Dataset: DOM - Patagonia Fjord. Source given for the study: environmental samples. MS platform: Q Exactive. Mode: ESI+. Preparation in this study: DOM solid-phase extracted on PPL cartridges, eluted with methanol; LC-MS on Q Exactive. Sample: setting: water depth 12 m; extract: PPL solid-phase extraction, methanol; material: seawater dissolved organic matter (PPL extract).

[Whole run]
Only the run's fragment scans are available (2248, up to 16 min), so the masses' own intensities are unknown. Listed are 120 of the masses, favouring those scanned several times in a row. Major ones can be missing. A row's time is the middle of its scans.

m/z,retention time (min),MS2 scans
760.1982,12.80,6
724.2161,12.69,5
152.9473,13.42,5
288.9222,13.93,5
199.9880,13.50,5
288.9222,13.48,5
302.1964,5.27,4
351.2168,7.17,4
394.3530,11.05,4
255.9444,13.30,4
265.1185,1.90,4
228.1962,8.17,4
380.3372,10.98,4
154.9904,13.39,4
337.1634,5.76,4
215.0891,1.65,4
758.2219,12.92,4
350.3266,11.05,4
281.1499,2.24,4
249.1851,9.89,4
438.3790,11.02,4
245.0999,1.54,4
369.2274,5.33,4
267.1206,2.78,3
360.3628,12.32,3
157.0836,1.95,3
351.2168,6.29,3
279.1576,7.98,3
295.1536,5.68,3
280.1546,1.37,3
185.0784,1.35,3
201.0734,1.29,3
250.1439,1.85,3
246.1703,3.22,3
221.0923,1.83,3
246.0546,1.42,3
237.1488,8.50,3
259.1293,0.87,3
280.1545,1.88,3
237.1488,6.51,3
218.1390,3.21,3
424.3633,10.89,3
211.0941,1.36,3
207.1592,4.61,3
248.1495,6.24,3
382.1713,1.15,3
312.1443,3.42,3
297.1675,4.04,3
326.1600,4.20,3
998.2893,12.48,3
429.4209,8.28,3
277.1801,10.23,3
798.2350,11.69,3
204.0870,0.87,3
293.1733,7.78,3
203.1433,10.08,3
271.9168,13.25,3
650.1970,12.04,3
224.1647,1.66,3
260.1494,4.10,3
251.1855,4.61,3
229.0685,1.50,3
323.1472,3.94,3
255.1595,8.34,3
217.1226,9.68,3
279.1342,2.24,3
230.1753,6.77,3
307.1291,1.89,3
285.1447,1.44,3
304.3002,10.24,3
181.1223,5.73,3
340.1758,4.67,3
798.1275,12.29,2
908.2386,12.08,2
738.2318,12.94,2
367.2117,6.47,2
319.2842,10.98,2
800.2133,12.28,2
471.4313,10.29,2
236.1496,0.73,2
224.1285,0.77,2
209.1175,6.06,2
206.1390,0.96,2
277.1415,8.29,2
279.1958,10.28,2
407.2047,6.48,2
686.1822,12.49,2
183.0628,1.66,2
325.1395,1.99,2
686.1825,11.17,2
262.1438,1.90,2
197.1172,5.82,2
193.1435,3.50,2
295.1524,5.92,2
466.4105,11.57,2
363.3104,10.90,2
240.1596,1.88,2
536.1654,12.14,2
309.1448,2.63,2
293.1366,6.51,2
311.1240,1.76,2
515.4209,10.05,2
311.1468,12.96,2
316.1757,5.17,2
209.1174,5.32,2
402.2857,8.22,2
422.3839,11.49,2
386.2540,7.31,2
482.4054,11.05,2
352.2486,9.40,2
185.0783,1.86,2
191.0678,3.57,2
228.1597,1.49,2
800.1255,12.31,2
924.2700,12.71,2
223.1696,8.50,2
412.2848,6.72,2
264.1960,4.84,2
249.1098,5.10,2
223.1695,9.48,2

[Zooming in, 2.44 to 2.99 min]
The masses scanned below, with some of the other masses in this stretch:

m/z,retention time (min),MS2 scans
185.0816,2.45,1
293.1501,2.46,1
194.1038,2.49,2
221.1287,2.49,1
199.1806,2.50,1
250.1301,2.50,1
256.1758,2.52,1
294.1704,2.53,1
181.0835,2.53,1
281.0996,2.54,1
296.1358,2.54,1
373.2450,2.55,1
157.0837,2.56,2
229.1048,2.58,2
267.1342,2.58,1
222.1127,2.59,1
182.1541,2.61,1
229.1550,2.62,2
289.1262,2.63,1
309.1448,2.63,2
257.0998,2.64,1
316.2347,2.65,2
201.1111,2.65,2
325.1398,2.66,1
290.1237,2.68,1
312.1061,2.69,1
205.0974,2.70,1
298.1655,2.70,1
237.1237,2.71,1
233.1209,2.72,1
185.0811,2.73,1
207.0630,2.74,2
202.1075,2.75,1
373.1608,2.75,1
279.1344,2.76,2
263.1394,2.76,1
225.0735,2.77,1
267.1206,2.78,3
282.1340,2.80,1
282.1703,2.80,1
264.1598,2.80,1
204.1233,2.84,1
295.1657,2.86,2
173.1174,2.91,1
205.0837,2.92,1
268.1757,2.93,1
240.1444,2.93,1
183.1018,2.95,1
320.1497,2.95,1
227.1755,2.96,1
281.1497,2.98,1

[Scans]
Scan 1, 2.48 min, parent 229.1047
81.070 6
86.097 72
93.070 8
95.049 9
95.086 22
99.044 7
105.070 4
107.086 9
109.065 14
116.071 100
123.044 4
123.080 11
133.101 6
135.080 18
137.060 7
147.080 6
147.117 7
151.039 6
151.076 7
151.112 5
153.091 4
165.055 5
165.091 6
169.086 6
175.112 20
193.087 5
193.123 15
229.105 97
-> Low-mass fragments fit 93.070 C7H9+, 86.097 C5H12N+.

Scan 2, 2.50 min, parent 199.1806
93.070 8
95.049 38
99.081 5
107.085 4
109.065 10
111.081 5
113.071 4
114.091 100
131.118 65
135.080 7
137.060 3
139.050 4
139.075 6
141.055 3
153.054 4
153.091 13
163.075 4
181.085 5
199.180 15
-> Likely formula C11H22N2O ([M+H]+, ion C11H23N2O+).
Peak assignments:
  199.180 = C11H23N2O+ (precursor)
  131.118 = C6H15N2O+ (loss of C5H8)
  114.091 = C6H12NO+ (loss of C5H11N)
  113.071 = C5H9N2O+ (loss of C6H14)
  111.081 = C7H11O+ (loss of C4H12N2)
  109.065 = C7H9O+
  99.081 = C6H11O+ (loss of C5H12N2)
  95.049 = C6H7O+
  93.070 = C7H9+
Structure candidates for C11H22N2O [M+H]+, most likely first:
  15% CC(=O)NCCCCNC1CCCC1
  85% not listed

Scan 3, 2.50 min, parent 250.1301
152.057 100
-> Best ion formula, uncertain: C11H16N5O2+.
Peak assignments:
  152.057 = C5H6N5O+ (loss of C6H10O)
Structure candidates for C11H15N5O2 [M+H]+, most likely first:
  15% Nc1nc2c(ncn2C2CCC(CO)C2)c(=O)[nH]1
  85% not listed

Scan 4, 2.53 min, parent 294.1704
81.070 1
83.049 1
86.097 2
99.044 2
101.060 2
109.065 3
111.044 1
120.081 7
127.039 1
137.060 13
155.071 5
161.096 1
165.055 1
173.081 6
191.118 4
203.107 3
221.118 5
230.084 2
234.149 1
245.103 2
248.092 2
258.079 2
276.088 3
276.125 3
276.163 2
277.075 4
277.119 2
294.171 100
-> The ion is C16H24NO4+.
Peak assignments:
  294.171 = C16H24NO4+ (precursor)
  234.149 = C14H20NO2+ (loss of C2H4O2)
  221.118 = C13H17O3+ (loss of C3H7NO)
  203.107 = C13H15O2+ (loss of C3H9NO2)
  173.081 = C8H13O4+ (loss of C8H11N)
  165.055 = C9H9O3+ (loss of C7H15NO)
  161.096 = C11H13O+ (loss of C5H11NO3)
  155.071 = C8H11O3+ (loss of C8H13NO)
  137.060 = C8H9O2+ (loss of C8H15NO2)
  127.039 = C6H7O3+ (loss of C10H17NO)
  120.081 = C8H10N+ (loss of C8H14O4)
  111.044 = C6H7O2+ (loss of C10H17NO2)
  109.065 = C7H9O+ (loss of C9H15NO3)
  101.060 = C5H9O2+ (loss of C11H15NO2)
  99.044 = C5H7O2+ (loss of C11H17NO2)
  86.097 = C5H12N+
  83.049 = C5H7O+
  81.070 = C6H9+

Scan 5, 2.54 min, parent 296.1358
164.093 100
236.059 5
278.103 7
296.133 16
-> Likely formula C12H17N5O4 ([M+H]+, ion C12H18N5O4+). Class: Purine nucleosides.
Peak assignments:
  296.133 = C12H18N5O4+ (precursor)
  164.093 = C7H10N5+ (loss of C5H8O4)
Structure candidates for C12H17N5O4 [M+H]+, most likely first:
  11% N6,N6-Dimethyladenosine, CN(C)c1ncnc2c1ncn2C1OC(CO)C(O)C1O
  7% n6-ethyladenosine, CCNc1ncnc2c1ncn2C1OC(CO)C(O)C1O
  82% not listed

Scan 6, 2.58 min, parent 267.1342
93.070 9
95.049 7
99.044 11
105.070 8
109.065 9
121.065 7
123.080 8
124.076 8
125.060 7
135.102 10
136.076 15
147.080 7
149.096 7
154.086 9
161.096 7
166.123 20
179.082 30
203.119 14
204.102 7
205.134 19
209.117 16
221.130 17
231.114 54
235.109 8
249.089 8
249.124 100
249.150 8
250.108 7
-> Likely formula C13H18N2O4 ([M+H]+, ion C13H19N2O4+).
Peak assignments:
  250.108 = C13H16NO4+ (loss of NH3)
  249.124 = C13H17N2O3+ (loss of H2O)
  231.114 = C13H15N2O2+ (loss of 2 H2O)
  209.117 = C12H17O3+ (loss of CH2N2O)
  205.134 = C12H17N2O+ (loss of CH2O3)
  204.102 = C12H14NO2+ (loss of CH5NO2)
  203.119 = C12H15N2O+ (loss of CH2O2 + H2O)
  179.082 = C9H11N2O2+ (loss of C4H8O2)
  166.123 = C10H16NO+ (loss of C3H3NO3)
  161.096 = C11H13O+ (loss of C2H6N2O3)
  154.086 = C8H12NO2+ (loss of C5H7NO2)
  149.096 = C10H13O+ (loss of C3H6N2O3)
  147.080 = C10H11O+ (loss of C3H8N2O3)
  136.076 = C8H10NO+ (loss of C5H9NO3)
  135.102 = C6H15O3+ (loss of C7H4N2O)
  125.060 = C7H9O2+ (loss of C6H10N2O2)
  124.076 = C7H10NO+ (loss of C6H9NO3)
  121.065 = C8H9O+ (loss of C5H10N2O3)
  109.065 = C7H9O+ (loss of C6H10N2O3)
  105.070 = C8H9+ (loss of C5H10N2O4)
  99.044 = C5H7O2+ (loss of C8H12N2O2)
  95.049 = C6H7O+ (loss of C7H12N2O3)
  93.070 = C7H9+ (loss of C6H10N2O4)

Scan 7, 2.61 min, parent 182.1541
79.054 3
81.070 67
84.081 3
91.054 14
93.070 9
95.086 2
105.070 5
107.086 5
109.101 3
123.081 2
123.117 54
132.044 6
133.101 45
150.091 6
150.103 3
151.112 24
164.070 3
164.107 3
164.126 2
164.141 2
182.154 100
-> The ion is C11H20NO+.
Peak assignments:
  182.154 = C11H20NO+ (precursor)
  151.112 = C10H15O+ (loss of CH5N)
  133.101 = C10H13+
  123.117 = C9H15+ (loss of C2H5NO)
  109.101 = C8H13+ (loss of C3H7NO)
  107.086 = C8H11+ (loss of C3H9NO)
  105.070 = C8H9+
  93.070 = C7H9+ (loss of C4H11NO)
  91.054 = C7H7+
  81.070 = C6H9+ (loss of C5H11NO)
  79.054 = C6H7+ (loss of C5H13NO)

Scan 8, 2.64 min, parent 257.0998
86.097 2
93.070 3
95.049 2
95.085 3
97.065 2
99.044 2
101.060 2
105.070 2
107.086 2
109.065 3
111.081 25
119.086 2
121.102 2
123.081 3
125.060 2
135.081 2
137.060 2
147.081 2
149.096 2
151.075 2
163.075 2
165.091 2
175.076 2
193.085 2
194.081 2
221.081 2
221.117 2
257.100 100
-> Best ion formula, uncertain: C10H18NaO6+. This ion alone may not settle the call.
Peak assignments:
  257.100 = C10H18NaO6+ (precursor)
  165.091 = C10H13O2+
  163.075 = C10H11O2+
  151.075 = C9H11O2+
  137.060 = C8H9O2+
  135.081 = C9H11O+
  125.060 = C7H9O2+
  119.086 = C9H11+
  111.081 = C7H11O+ (loss of C3H7NaO5)
  109.065 = C7H9O+
  107.086 = C8H11+
  105.070 = C8H9+
  101.060 = C5H9O2+ (loss of C5H9NaO4)
  99.044 = C5H7O2+ (loss of C5H11NaO4)
  97.065 = C6H9O+ (loss of C4H9NaO5)
  95.085 = C7H11+ (loss of C3H7NaO6)
  95.049 = C6H7O+
  93.070 = C7H9+

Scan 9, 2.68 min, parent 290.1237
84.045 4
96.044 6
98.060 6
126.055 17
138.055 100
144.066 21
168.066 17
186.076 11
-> The ion is C12H20NO7+. Class: Organooxygen compounds.
Peak assignments:
  186.076 = C8H12NO4+ (loss of C4H8O3)
  168.066 = C8H10NO3+ (loss of C4H10O4)
  144.066 = C6H10NO3+ (loss of C6H10O4)
  138.055 = C7H8NO2+ (loss of C5H12O5)
  126.055 = C6H8NO2+ (loss of C6H12O5)
  98.060 = C5H8NO+ (loss of C7H12O6)
  96.044 = C5H6NO+ (loss of C7H14O6)
  84.045 = C4H6NO+

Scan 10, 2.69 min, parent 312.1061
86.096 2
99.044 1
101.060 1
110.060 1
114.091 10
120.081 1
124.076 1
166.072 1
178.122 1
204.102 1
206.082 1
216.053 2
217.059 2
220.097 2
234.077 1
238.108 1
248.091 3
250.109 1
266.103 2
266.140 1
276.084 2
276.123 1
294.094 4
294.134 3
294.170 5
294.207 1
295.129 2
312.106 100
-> The ion is C12H19NNaO7+. Class: Organooxygen compounds. This ion alone may not settle the call.
Peak assignments:
  312.106 = C12H19NNaO7+ (precursor)
  294.094 = C12H17NNaO6+ (loss of H2O)
  238.108 = C12H16NO4+
  234.077 = C12H12NO4+
  220.097 = C12H14NO3+
  217.059 = C8H11NO6+•
  206.082 = C11H12NO3+
  124.076 = C7H10NO+ (loss of C5H9NaO6)
  120.081 = C8H10N+ (loss of C4H9NaO7)
  114.091 = C6H12NO+ (loss of C6H7NaO6)
  110.060 = C6H8NO+
  101.060 = C5H9O2+
  99.044 = C5H7O2+
  86.096 = C5H12N+

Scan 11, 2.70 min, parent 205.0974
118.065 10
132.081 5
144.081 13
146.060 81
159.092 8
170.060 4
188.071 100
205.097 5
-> [M+H]+ of Tryptophan (C11H12N2O2); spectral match. c1cccc2c(CC(N)C(=O)O)c[nH]c12 The spectrum does not separate it from O=C(O)CNCc1c[nH]c2ccccc12. (Indoles and derivatives).
Peak assignments:
  205.097 = C11H13N2O2+ (precursor)
  188.071 = C11H10NO2+ (loss of NH3)
  170.060 = C11H8NO+ (loss of H2O + NH3)
  159.092 = C10H11N2+ (loss of CH2O2)
  146.060 = C9H8NO+ (loss of C2H5NO)
  144.081 = C10H10N+ (loss of CH3NO2)
  132.081 = C9H10N+ (loss of C2H3NO2)
  118.065 = C8H8N+ (loss of C3H5NO2)

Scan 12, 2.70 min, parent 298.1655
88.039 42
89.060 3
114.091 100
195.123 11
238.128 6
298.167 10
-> Best ion formula, uncertain: C15H24NO5+.
Peak assignments:
  298.167 = C15H24NO5+ (precursor)
  195.123 = C8H19O5+ (loss of C7H5N)
  114.091 = C6H12NO+ (loss of C9H12O4)
  88.039 = C3H6NO2+

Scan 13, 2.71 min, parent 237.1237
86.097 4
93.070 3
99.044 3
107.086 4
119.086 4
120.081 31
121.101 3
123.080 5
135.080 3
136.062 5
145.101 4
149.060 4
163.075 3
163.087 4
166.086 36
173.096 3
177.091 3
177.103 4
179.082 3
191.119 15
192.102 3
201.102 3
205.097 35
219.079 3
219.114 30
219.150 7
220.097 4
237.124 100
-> The ion is C12H17N2O3+.
Peak assignments:
  237.124 = C12H17N2O3+ (precursor)
  220.097 = C12H14NO3+ (loss of NH3)
  205.097 = C11H13N2O2+ (loss of CH4O)
  201.102 = C12H13N2O+ (loss of 2 H2O)
  192.102 = C11H14NO2+ (loss of CH3NO)
  191.119 = C11H15N2O+ (loss of CH2O2)
  179.082 = C9H11N2O2+ (loss of C3H6O)
  177.103 = C10H13N2O+ (loss of C2H4O2)
  177.091 = C11H13O2+ (loss of CH4N2O)
  166.086 = C9H12NO2+ (loss of C3H5NO)
  163.087 = C9H11N2O+ (loss of C3H6O2)
  163.075 = C10H11O2+ (loss of C2H6N2O)
  149.060 = C9H9O2+ (loss of C3H8N2O)
  145.101 = C11H13+ (loss of CH4N2O3)
  135.080 = C9H11O+ (loss of C3H6N2O2)
  120.081 = C8H10N+ (loss of C4H7NO3)
  119.086 = C9H11+ (loss of C3H6N2O3)
  107.086 = C8H11+ (loss of C4H6N2O3)
  99.044 = C5H7O2+ (loss of C7H10N2O)
  93.070 = C7H9+ (loss of C5H8N2O3)
  86.097 = C5H12N+ (loss of C7H5NO3)

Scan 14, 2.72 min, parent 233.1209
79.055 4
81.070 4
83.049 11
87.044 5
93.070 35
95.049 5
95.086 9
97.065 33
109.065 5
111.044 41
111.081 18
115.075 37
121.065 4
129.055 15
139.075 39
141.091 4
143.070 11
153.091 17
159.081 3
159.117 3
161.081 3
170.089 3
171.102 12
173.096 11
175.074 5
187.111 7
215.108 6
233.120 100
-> Precursor ion composition C11H21O3S+; no structure assigned.
Peak assignments:
  233.120 = C11H21O3S+ (precursor)
  171.102 = C9H15O3+ (loss of C2H6S)
  153.091 = C9H13O2+
  143.070 = C7H11O3+ (loss of C4H10S)
  141.091 = C8H13O2+ (loss of C3H8OS)
  139.075 = C8H11O2+
  129.055 = C6H9O3+ (loss of C5H12S)
  121.065 = C8H9O+
  115.075 = C6H11O2+ (loss of C5H10OS)
  111.081 = C7H11O+ (loss of C4H10O2S)
  111.044 = C6H7O2+
  109.065 = C7H9O+
  97.065 = C6H9O+ (loss of C5H12O2S)
  95.086 = C7H11+ (loss of C4H10O3S)
  95.049 = C6H7O+
  93.070 = C7H9+
  87.044 = C4H7O2+ (loss of C7H14OS)
  83.049 = C5H7O+ (loss of C6H14O2S)
  81.070 = C6H9+ (loss of C5H12O3S)
  79.055 = C6H7+

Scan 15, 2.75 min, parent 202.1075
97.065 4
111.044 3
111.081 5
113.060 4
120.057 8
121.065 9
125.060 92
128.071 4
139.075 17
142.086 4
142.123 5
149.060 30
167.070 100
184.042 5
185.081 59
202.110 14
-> Likely formula C9H12O4 ([M+NH4]+, ion C9H16NO4+).
Peak assignments:
  185.081 = C9H13O4+ (loss of NH3)
  167.070 = C9H11O3+ (loss of H2O + NH3)
  149.060 = C9H9O2+ (loss of 2 H2O + NH3)
  139.075 = C8H11O2+ (loss of CH5NO2)
  125.060 = C7H9O2+ (loss of C2H7NO2)
  121.065 = C8H9O+
  111.081 = C7H11O+ (loss of C2H5NO3)
  97.065 = C6H9O+ (loss of C3H7NO3)
Structure candidates for C9H12O4 [M+NH4]+, most likely first:
  4% CC1(C2CCC(=O)O2)CCC(=O)O1 (in silico)
  4% Buergerinin G, CC12CC3OC(=O)CC3(CCO1)O2
  3% 3-(3-acetyl-2-oxooxolan-3-yl)propanal, CC(=O)C1(CCC=O)CCOC1=O
  89% not listed

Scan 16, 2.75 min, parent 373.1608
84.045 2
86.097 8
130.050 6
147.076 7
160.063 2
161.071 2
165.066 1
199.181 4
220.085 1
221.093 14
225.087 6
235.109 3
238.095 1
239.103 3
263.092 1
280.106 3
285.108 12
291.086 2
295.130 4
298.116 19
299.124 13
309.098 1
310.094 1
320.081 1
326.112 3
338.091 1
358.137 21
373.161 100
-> Low-mass fragments fit 147.076 C5H11N2O3+, 130.050 C5H8NO3+, 86.097 C5H12N+, 84.045 C4H6NO+.

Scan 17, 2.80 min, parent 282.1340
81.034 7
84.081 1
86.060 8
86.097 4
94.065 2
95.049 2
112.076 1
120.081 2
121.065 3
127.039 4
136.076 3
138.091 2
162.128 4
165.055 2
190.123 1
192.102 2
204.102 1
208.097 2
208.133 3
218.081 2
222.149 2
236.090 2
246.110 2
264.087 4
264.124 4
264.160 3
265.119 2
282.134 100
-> Likely formula C14H19NO5 ([M+H]+, ion C14H20NO5+).
Peak assignments:
  282.134 = C14H20NO5+ (precursor)
  218.081 = C12H12NO3+
  208.133 = C12H18NO2+ (loss of C2H2O3)
  208.097 = C11H14NO3+ (loss of C3H6O2)
  204.102 = C12H14NO2+ (loss of C2H6O3)
  192.102 = C11H14NO2+ (loss of C3H6O3)
  190.123 = C12H16NO+ (loss of C2H4O4)
  165.055 = C9H9O3+ (loss of C5H11NO2)
  162.128 = C11H16N+ (loss of C3H4O5)
  138.091 = C8H12NO+ (loss of C6H8O4)
  136.076 = C8H10NO+ (loss of C6H10O4)
  127.039 = C6H7O3+ (loss of C8H13NO2)
  121.065 = C8H9O+ (loss of C6H11NO4)
  120.081 = C8H10N+ (loss of C6H10O5)
  112.076 = C6H10NO+ (loss of C8H10O4)
  95.049 = C6H7O+ (loss of C8H13NO4)
  94.065 = C6H8N+ (loss of C8H12O5)
  86.097 = C5H12N+ (loss of C9H8O5)
  86.060 = C4H8NO+ (loss of C10H12O4)
  84.081 = C5H10N+ (loss of C9H10O5)
  81.034 = C5H5O+

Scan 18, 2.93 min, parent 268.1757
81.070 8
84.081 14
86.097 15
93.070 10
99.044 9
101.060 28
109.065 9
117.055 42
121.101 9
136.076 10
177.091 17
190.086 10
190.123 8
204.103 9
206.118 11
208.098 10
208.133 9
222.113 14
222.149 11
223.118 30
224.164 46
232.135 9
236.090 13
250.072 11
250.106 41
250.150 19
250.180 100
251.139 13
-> Mass differences fit C2H7N to 223.118. Low-mass fragments fit 86.097 C5H12N+.

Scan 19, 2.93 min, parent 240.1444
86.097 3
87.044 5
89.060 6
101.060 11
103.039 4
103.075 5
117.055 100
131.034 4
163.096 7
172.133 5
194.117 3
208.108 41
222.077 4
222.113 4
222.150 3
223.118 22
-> [M+NH4]+ of C9H18O6; a weak lead is methyl 2-[2-[2-(2-hydroxyethoxy)ethoxy]ethoxy]acetate, COC(=O)COCCOCCOCCO or something close to it. Class: Carboxylic acids and derivatives.
Peak assignments:
  223.118 = C9H19O6+ (loss of NH3)
  163.096 = C7H15O4+ (loss of C2H7NO2)
  117.055 = C5H9O3+
  103.075 = C5H11O2+ (loss of C4H11NO4)
  103.039 = C4H7O3+
  101.060 = C5H9O2+
  89.060 = C4H9O2+ (loss of C5H13NO4)
  87.044 = C4H7O2+
Structure candidates for C9H18O6 [M+NH4]+, most likely first:
  44% methyl 2-[2-[2-(2-hydroxyethoxy)ethoxy]ethoxy]acetate, COC(=O)COCCOCCOCCO
  4% 2-[2-(2-hydroxyethoxy)ethoxy]ethyl 2-methoxyacetate, COCC(=O)OCCOCCOCCO
  52% not listed

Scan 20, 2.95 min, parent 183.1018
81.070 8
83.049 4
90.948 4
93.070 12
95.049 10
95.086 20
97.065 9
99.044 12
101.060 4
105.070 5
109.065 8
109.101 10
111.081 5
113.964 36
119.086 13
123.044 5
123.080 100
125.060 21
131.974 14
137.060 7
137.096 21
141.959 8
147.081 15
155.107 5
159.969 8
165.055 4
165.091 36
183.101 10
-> Likely formula C10H14O3 ([M+H]+, ion C10H15O3+).
Peak assignments:
  183.101 = C10H15O3+ (precursor)
  165.091 = C10H13O2+ (loss of H2O)
  155.107 = C9H15O2+ (loss of CO)
  147.081 = C10H11O+ (loss of 2 H2O)
  137.096 = C9H13O+ (loss of CH2O2)
  137.060 = C8H9O2+ (loss of C2H6O)
  125.060 = C7H9O2+ (loss of C3H6O)
  123.044 = C7H7O2+ (loss of C3H8O)
  119.086 = C9H11+ (loss of CH2O2 + H2O)
  111.081 = C7H11O+ (loss of C3H4O2)
  109.101 = C8H13+ (loss of C2H2O3)
  109.065 = C7H9O+ (loss of C3H6O2)
  105.070 = C8H9+ (loss of C2H6O3)
  101.060 = C5H9O2+ (loss of C5H6O)
  99.044 = C5H7O2+ (loss of C5H8O)
  97.065 = C6H9O+ (loss of C4H6O2)
  95.086 = C7H11+ (loss of C3H4O3)
  95.049 = C6H7O+ (loss of C4H8O2)
  93.070 = C7H9+ (loss of C3H6O3)
  81.070 = C6H9+ (loss of C4H6O3)

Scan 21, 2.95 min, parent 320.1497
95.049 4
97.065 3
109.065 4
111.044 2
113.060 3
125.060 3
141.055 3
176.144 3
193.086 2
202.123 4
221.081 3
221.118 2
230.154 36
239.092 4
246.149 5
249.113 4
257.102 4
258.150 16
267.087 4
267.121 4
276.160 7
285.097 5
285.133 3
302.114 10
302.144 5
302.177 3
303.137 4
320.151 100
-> Best ion formula, uncertain: C17H22NO5+.
Peak assignments:
  320.151 = C17H22NO5+ (precursor)
  302.114 = C17H18O5+•
  276.160 = C16H22NO3+ (loss of CO2)
  258.150 = C16H20NO2+ (loss of CH2O3)
  249.113 = C14H17O4+ (loss of C3H5NO)
  246.149 = C15H20NO2+ (loss of C2H2O3)
  239.092 = C12H15O5+ (loss of C5H7N)
  230.154 = C15H20NO+ (loss of C2H2O4)
  221.118 = C13H17O3+ (loss of C4H5NO2)
  221.081 = C12H13O4+ (loss of C5H9NO)
  202.123 = C13H16NO+ (loss of C4H6O4)
  193.086 = C11H13O3+ (loss of C6H9NO2)
  176.144 = C12H18N+ (loss of C5H4O5)
  141.055 = C7H9O3+ (loss of C10H13NO2)
  125.060 = C7H9O2+ (loss of C10H13NO3)
  113.060 = C6H9O2+
  111.044 = C6H7O2+
  109.065 = C7H9O+
  97.065 = C6H9O+
  95.049 = C6H7O+

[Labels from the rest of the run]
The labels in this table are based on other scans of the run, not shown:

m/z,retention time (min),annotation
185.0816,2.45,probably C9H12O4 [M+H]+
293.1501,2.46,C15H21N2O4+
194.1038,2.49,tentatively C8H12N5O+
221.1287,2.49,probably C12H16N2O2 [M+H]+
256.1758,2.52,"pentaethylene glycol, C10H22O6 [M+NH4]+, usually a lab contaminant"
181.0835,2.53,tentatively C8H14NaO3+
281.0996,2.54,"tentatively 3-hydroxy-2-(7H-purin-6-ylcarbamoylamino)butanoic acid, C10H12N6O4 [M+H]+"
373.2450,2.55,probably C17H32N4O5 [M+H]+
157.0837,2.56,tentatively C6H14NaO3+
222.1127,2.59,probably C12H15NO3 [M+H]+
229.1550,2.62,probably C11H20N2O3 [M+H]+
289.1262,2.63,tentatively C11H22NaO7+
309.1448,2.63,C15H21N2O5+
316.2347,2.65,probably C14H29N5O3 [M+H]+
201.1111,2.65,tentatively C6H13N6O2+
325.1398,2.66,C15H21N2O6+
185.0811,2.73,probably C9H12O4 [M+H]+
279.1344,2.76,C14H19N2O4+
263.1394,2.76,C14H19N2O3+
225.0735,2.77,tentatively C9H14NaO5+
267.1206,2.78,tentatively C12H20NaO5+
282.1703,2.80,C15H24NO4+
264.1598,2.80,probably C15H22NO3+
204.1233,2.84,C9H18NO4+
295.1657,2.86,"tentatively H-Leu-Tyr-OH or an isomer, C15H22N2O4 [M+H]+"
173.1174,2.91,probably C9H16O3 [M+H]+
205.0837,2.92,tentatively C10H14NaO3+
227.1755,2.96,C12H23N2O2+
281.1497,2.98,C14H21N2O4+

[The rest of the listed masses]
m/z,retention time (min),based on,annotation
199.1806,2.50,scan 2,probably C11H22N2O [M+H]+
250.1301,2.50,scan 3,tentatively C11H16N5O2+
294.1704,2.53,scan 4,C16H24NO4+
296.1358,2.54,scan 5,probably C12H17N5O4 [M+H]+
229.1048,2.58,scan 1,not assigned
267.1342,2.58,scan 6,probably C13H18N2O4 [M+H]+
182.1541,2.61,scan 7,C11H20NO+
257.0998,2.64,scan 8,tentatively C10H18NaO6+
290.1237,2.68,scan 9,C12H20NO7+
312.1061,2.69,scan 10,probably C12H19NNaO7+
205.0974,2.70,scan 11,"putatively Tryptophan or an isomer, C11H12N2O2 [M+H]+"
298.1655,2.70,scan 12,tentatively C15H24NO5+
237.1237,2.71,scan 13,C12H17N2O3+
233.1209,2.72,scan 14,C11H21O3S+
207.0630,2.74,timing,probably [M+Na]+ of the molecule that gives 185.0811 (C9H12O4)
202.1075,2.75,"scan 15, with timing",probably [M+NH4]+ of the molecule that gives 185.0811 (C9H12O4)
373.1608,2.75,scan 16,not assigned
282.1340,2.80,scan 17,probably C14H19NO5 [M+H]+
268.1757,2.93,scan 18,not assigned
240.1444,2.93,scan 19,"tentatively methyl 2-[2-[2-(2-hydroxyethoxy)ethoxy]ethoxy]acetate or an isomer, C9H18O6 [M+NH4]+, usually a lab contaminant"
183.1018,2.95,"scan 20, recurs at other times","probably C10H14O3 [M+H]+ (perhaps background, or a peak's tail)"
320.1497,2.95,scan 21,tentatively C17H22NO5+

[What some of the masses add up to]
- At 2.73 min, 3 masses probably come from one molecule, C9H12O4: 185.0811 [M+H]+, 207.0630 [M+Na]+ and 202.1075 [M+NH4]+.